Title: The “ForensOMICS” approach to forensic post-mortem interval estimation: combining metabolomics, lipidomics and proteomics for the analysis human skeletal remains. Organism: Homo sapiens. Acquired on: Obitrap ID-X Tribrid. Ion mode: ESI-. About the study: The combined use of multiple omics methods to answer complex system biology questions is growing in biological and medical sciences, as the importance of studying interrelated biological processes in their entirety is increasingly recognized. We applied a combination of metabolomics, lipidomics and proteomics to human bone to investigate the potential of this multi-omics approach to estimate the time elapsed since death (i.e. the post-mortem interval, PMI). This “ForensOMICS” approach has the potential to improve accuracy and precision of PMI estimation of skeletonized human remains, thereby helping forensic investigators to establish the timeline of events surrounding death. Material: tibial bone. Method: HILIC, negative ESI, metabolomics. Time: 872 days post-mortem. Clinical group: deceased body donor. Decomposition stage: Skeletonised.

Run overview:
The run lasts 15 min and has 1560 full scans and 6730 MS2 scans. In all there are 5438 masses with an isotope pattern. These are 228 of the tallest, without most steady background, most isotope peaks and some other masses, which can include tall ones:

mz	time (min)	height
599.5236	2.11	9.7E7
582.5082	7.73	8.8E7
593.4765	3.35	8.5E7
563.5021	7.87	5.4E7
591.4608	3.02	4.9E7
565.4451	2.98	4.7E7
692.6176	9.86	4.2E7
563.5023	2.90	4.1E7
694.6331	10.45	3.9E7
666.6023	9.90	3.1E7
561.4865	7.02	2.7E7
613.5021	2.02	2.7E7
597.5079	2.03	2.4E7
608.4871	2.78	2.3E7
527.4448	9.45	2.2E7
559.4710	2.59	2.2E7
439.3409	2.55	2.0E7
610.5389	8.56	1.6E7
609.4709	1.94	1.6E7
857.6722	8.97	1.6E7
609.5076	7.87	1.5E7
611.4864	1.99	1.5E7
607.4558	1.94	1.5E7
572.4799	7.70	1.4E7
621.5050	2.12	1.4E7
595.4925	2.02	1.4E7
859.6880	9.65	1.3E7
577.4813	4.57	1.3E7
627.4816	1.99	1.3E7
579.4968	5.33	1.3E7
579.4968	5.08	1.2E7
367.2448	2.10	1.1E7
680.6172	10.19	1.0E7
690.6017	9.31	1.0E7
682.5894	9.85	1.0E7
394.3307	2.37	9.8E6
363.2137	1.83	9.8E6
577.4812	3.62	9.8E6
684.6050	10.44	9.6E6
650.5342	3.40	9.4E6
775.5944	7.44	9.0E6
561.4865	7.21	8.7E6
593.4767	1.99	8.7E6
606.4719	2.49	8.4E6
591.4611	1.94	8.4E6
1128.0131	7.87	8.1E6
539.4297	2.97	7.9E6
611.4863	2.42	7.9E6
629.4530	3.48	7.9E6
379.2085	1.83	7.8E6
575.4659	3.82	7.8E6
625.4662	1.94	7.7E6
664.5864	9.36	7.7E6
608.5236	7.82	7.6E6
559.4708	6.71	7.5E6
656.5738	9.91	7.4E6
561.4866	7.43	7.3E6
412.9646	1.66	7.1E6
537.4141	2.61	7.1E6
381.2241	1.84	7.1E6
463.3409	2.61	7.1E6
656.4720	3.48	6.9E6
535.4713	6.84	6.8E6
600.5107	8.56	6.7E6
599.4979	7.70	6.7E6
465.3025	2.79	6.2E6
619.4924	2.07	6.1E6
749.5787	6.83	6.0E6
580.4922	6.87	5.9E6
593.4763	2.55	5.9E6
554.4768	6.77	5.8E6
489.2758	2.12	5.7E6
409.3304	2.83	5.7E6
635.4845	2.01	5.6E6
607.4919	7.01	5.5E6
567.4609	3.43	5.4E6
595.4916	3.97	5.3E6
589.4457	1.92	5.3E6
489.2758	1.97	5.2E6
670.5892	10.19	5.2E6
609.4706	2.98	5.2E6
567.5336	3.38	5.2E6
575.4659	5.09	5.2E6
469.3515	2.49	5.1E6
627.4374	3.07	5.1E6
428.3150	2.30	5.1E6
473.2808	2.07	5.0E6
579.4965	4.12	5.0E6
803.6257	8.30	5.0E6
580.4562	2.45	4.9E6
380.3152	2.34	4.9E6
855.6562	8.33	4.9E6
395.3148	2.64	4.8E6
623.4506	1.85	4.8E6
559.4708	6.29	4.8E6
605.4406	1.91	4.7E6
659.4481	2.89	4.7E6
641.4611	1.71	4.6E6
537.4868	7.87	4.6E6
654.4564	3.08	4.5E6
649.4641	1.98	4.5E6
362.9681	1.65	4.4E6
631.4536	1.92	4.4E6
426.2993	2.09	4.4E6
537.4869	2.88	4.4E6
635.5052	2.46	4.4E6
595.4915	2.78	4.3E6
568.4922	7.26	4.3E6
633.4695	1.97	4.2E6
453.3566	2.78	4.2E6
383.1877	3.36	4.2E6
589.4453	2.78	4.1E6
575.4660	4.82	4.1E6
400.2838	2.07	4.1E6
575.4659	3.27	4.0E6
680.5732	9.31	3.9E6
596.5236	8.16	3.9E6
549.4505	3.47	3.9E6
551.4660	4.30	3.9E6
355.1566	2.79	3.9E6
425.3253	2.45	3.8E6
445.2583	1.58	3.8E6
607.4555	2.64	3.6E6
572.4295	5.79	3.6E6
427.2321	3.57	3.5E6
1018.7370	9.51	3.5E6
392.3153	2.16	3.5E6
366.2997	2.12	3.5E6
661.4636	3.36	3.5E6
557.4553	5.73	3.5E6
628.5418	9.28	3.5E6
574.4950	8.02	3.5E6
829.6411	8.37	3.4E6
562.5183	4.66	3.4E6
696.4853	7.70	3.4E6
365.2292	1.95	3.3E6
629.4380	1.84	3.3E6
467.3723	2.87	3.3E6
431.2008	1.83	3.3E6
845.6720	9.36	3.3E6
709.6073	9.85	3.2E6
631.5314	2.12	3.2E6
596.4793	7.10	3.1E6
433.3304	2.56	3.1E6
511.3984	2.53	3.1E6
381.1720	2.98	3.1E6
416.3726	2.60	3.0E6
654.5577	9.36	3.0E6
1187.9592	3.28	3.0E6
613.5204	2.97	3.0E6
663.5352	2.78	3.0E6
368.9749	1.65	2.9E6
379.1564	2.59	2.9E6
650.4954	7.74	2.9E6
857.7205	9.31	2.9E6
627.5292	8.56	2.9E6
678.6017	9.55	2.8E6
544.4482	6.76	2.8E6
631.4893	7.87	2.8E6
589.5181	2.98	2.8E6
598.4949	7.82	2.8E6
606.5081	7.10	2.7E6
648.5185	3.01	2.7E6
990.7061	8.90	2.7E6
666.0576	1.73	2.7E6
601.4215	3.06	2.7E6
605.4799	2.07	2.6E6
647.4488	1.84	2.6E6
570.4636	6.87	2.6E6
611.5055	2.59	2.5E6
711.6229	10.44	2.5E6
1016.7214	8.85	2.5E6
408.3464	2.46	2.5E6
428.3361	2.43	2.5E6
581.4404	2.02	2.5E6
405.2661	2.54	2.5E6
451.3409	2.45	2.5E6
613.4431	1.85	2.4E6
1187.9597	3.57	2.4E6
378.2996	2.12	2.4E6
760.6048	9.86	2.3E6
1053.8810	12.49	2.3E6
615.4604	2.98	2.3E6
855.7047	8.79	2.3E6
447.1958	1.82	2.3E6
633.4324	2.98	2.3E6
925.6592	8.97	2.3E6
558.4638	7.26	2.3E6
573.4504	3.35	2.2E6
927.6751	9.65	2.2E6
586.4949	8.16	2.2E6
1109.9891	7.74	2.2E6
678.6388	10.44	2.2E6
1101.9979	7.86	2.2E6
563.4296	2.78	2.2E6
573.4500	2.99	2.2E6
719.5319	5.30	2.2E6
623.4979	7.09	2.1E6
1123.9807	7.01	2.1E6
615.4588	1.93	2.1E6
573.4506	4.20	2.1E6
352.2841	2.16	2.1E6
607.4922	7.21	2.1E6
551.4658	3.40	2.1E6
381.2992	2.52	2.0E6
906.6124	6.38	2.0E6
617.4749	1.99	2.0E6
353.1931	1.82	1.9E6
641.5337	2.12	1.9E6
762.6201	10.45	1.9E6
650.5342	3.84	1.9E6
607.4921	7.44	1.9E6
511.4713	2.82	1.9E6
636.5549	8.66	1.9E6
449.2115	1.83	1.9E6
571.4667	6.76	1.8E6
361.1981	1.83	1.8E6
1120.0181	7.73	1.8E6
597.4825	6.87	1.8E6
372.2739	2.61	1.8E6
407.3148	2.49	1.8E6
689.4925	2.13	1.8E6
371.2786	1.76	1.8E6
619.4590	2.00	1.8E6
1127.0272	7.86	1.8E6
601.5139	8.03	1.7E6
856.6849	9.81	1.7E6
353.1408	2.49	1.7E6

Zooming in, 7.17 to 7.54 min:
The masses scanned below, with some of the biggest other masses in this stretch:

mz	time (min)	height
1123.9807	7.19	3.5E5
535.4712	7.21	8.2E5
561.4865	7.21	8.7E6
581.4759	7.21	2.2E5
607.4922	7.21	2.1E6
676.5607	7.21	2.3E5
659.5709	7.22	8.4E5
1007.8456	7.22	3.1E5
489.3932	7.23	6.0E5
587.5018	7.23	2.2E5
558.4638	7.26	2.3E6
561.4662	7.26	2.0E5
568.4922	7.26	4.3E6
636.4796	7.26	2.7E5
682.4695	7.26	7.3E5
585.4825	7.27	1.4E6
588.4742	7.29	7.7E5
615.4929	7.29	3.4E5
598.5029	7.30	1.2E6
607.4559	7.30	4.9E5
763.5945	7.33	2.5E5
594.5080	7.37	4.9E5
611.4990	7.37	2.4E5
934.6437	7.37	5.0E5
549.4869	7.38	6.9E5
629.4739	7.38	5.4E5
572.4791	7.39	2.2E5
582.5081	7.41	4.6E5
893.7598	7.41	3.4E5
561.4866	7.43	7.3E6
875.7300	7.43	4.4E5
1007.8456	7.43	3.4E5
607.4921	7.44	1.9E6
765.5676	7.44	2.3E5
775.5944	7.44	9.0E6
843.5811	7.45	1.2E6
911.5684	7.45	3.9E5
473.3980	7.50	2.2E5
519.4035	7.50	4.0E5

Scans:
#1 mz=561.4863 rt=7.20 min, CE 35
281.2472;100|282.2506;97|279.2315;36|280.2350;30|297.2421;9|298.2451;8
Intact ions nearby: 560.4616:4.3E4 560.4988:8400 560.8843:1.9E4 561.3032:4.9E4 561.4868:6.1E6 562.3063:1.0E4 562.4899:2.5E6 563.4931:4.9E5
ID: The ion is C36H65O4-. (p = 1.00). Likely class: Fatty Acyls.
Peaks:
  279.2315: C18H31O2-
  281.2472: C18H33O2-
  297.2421: C18H33O3-

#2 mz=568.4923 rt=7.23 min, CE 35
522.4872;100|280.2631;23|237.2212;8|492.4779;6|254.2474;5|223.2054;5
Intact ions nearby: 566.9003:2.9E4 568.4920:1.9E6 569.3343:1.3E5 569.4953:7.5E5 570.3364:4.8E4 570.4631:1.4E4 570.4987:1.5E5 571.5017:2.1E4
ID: The ion is C34H66NO5-. (p = 1.00). Likely class: Sphingolipids.
Peaks:
  223.2054: C15H27O-
  237.2212: C16H29O-
  254.2474: C16H32NO-
  280.2631: C18H34NO-
  492.4779: C32H62NO2- loss of C2H4O3
  522.4872: C33H64NO3- loss of CH2O2

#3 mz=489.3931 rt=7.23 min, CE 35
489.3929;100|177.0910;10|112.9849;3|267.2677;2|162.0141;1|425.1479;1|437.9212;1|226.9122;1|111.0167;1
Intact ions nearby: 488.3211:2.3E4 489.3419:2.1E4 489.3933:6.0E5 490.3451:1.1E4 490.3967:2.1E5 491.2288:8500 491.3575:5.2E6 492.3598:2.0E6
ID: The ion is C31H53O4-. (p = 0.97).
Peaks:
  177.0910: C11H13O2-
  267.2677: C18H35O-
  489.3929: C31H53O4- (precursor)

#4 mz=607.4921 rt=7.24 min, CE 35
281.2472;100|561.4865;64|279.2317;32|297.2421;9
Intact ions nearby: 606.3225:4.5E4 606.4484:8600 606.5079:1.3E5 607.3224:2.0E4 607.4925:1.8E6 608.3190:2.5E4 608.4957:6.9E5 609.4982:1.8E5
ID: Comes out with scan 1, and the two masses fit one molecule, C36H66O4, as [M-H]- there and [M+HCOO]- here. So this ion is probably C37H67O6-.
Peaks:
  279.2317: C18H31O2-
  281.2472: C18H33O2-
  297.2421: C18H33O3-
  561.4865: C36H65O4- loss of CH2O2

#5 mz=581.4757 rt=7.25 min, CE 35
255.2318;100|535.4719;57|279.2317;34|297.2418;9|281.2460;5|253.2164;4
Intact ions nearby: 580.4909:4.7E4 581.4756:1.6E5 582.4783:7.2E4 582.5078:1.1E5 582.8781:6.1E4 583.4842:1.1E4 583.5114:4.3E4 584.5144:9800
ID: The ion is C35H65O6-. (p = 0.98). Likely class: Fatty Acyls.
Peaks:
  253.2164: C16H29O2-
  255.2318: C16H31O2-
  279.2317: C18H31O2-
  281.2460: C18H33O2-
  297.2418: C18H33O3-
  535.4719: C34H63O4- loss of CH2O2

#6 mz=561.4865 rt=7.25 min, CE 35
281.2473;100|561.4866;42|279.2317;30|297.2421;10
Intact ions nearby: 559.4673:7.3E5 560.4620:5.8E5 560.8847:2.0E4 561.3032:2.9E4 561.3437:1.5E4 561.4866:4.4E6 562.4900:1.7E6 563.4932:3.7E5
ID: The ion is C36H65O4-. (p = 1.00). Likely class: Fatty Acyls.
Peaks:
  279.2317: C18H31O2-
  281.2473: C18H33O2-
  297.2421: C18H33O3-
  561.4866: C36H65O4- (precursor)

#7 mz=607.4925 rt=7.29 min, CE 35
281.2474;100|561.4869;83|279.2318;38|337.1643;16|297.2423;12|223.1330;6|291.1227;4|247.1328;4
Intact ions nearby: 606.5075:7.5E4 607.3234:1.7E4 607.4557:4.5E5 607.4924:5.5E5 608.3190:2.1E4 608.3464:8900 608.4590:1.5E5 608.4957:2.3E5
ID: Elutes with scan 1, and the two masses fit one molecule, C36H66O4, as [M-H]- there and [M+HCOO]- here. That would make the ion C37H67O6-.
Peaks:
  223.1330: C13H19O3-
  247.1328: C15H19O3-
  279.2318: C18H31O2-
  281.2474: C18H33O2-
  297.2423: C18H33O3-
  561.4869: C36H65O4- loss of CH2O2

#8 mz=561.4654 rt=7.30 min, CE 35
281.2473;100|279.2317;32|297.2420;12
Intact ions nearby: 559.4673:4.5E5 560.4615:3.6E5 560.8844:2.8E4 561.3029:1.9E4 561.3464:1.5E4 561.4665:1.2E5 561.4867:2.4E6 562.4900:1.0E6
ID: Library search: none. Candidate ion formulas, none certain: C32H66O5P- 0.58; C31H65N2O4S- 0.30; C34H61N2O4- 0.09. The first would be C32H67O5P as [M-H]-. Under C32H66O5P-: assigned ions: 281.2473 C18H33O2-, 279.2317 C18H31O2-. The spectrum may be mixed.

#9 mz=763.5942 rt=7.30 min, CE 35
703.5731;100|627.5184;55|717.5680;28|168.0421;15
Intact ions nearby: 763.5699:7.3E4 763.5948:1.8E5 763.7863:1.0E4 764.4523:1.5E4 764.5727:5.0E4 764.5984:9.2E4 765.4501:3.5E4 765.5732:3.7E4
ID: Fragments are those of a sphingomyelin. Mass fits SM 35:0;O2, C40H83N2O6P, as [M+HCOO]-.
Peaks:
  168.0421: C4H11NO4P-
  703.5731: C39H80N2O6P- loss of C2H4O2

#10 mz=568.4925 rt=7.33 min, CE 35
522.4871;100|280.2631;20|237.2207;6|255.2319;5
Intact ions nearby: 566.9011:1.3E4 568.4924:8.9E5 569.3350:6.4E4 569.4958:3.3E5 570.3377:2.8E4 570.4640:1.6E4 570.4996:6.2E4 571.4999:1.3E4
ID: The ion is C34H66NO5-. (p = 1.00). Likely class: Sphingolipids.
Peaks:
  237.2207: C16H29O-
  255.2319: C16H31O2-
  280.2631: C18H34NO-
  522.4871: C33H64NO3- loss of CH2O2

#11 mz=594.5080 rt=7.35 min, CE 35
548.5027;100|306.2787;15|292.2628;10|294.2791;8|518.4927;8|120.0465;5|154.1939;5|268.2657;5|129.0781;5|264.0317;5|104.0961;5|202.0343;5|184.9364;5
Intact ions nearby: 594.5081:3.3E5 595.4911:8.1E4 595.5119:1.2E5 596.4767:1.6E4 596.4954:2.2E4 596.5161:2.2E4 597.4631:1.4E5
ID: The ion is C36H68NO5-. (p = 0.98).
Peaks:
  120.0465: C7H6NO-
  268.2657: C17H34NO-
  292.2628: C19H34NO-
  294.2791: C19H36NO-
  306.2787: C20H36NO-
  518.4927: C34H64NO2- loss of C2H4O3
  548.5027: C35H66NO3- loss of CH2O2

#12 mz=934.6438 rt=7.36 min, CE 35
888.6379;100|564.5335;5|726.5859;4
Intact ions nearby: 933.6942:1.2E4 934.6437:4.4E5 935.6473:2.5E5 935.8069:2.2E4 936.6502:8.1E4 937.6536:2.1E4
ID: The ion is C49H92NO15-. (p = 0.99). Likely class: Sphingolipids.
Peaks:
  564.5335: C36H70NO3-
  726.5859: C42H80NO8-
  888.6379: C48H90NO13- loss of CH2O2

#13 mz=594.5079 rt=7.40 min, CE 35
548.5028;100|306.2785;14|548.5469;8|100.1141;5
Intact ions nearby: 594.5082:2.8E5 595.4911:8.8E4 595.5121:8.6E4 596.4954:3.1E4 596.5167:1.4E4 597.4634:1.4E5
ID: The ion is C36H68NO5-. (p = 0.99).
Peaks:
  100.1141: C6H14N-
  306.2785: C20H36NO-
  548.5028: C35H66NO3- loss of CH2O2

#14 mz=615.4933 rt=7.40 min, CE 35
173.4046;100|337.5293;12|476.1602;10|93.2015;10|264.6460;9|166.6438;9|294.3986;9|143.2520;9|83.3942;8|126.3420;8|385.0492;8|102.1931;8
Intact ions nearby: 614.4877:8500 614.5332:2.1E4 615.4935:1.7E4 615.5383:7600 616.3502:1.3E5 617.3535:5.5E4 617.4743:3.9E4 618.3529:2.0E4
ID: Best ion formula, uncertain: C37H68NaO5-. This ion alone may not settle the call. Some main peaks are unassigned, so the spectrum may be mixed.

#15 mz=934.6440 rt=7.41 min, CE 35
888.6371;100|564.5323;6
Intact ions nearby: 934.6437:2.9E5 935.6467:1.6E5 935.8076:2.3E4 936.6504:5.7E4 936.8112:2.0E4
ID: The ion is C49H92NO15-. (p = 0.99). Likely class: Sphingolipids.
Peaks:
  564.5323: C36H70NO3-
  888.6371: C48H90NO13- loss of CH2O2

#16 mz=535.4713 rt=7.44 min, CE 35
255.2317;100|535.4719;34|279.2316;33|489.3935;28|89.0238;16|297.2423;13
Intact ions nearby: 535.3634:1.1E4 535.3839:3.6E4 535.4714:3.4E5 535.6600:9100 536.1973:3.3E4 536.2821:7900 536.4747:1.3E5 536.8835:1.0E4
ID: The ion is C34H63O4-. (p = 1.00). Likely class: Fatty Acyls.
Peaks:
  89.0238: C3H5O3-
  255.2317: C16H31O2-
  279.2316: C18H31O2-
  297.2423: C18H33O3-
  535.4719: C34H63O4- (precursor)

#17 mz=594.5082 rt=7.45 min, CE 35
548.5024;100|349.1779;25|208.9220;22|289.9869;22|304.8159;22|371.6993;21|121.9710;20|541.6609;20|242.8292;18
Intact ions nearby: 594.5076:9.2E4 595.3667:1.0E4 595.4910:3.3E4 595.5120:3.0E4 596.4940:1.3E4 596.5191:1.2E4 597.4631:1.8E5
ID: Best ion formula, uncertain: C36H68NO5-. Some main peaks are unassigned, so the spectrum may be mixed.

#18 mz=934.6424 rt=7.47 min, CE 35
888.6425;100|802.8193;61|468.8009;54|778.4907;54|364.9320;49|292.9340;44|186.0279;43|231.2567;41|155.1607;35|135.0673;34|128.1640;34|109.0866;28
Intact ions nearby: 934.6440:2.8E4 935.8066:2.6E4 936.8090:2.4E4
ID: The ion is C49H92NO15-. A better scan would help confirm this. Some main peaks are unassigned, so the spectrum may be mixed.

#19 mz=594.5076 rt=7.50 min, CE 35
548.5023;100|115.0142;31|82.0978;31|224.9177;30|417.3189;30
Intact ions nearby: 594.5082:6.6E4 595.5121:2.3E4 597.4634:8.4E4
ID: Best ion formula, uncertain: C36H68NO5-. Some main peaks are unassigned, so the spectrum may be mixed.

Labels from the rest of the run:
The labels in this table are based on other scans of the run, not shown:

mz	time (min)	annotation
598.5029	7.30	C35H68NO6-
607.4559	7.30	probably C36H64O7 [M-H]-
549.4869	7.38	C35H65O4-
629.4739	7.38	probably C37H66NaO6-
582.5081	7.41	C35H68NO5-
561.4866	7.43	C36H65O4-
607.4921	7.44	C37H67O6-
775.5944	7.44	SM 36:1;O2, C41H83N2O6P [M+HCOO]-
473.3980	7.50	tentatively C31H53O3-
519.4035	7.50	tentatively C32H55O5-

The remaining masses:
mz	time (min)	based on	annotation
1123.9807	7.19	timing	probably [2M-H]- of the molecule that gives 561.4865 (C36H66O4)
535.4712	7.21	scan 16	C34H63O4-
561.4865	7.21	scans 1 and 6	C36H65O4-, which with 607.4922 and 1123.9807 fits [M-H]- of C36H66O4
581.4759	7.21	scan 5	C35H65O6-
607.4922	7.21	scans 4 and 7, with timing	probably [M+HCOO]- of the molecule that gives 561.4865 (C36H66O4)
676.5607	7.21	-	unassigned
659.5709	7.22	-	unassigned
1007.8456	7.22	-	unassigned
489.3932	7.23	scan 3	C31H53O4-
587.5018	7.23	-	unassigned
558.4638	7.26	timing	probably [M+Cl]- of the molecule that gives 568.4922 (C33H65NO3)
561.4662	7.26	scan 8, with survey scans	probably an isotope peak of 558.4638
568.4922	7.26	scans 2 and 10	C34H66NO5-, which with 558.4638, 585.4825 and 636.4796 fits [M+HCOO]- of C33H65NO3
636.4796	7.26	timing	probably [M+HCOO+HCOONa]- of the molecule that gives 568.4922 (C33H65NO3)
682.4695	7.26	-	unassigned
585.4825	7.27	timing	probably [M+NO3]- of the molecule that gives 568.4922 (C33H65NO3)
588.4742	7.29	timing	probably [M+Cl]- of the molecule that gives 598.5029 (C34H67NO4)
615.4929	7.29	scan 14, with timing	tentatively C37H68NaO5- (the spectrum may be mixed), though it may just be [M+NO3]- of the molecule that gives 598.5029 (C34H67NO4)
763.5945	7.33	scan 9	SM 35:0;O2, C40H83N2O6P [M+HCOO]-
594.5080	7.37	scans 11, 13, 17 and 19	C36H68NO5-
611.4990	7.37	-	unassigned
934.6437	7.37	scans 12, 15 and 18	C49H92NO15-
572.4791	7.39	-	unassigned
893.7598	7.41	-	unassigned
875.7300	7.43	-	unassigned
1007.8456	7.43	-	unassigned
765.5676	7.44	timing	probably [M+Cl]- of the molecule that gives 775.5944 (SM 36:1;O2)
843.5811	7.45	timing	probably [M+HCOO+HCOONa]- of the molecule that gives 775.5944 (SM 36:1;O2)
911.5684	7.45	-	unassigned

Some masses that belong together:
- At 7.21 min, 3 masses probably come from one molecule, C36H66O4: 561.4865 [M-H]-, 607.4922 [M+HCOO]- and 1123.9807 [2M-H]-.
- At 7.26 min, 4 masses probably come from one molecule, C33H65NO3: 568.4922 [M+HCOO]-, 558.4638 [M+Cl]-, 585.4825 [M+NO3]- and 636.4796 [M+HCOO+HCOONa]-.
- At 7.30 min, 2 masses probably come from one molecule, C34H67NO4: 598.5029 [M+HCOO]- and 588.4742 [M+Cl]-.
- At 7.44 min, 3 masses probably come from one molecule, SM 36:1;O2 (C41H83N2O6P): 775.5944 [M+HCOO]-, 765.5676 [M+Cl]- and 843.5811 [M+HCOO+HCOONa]-.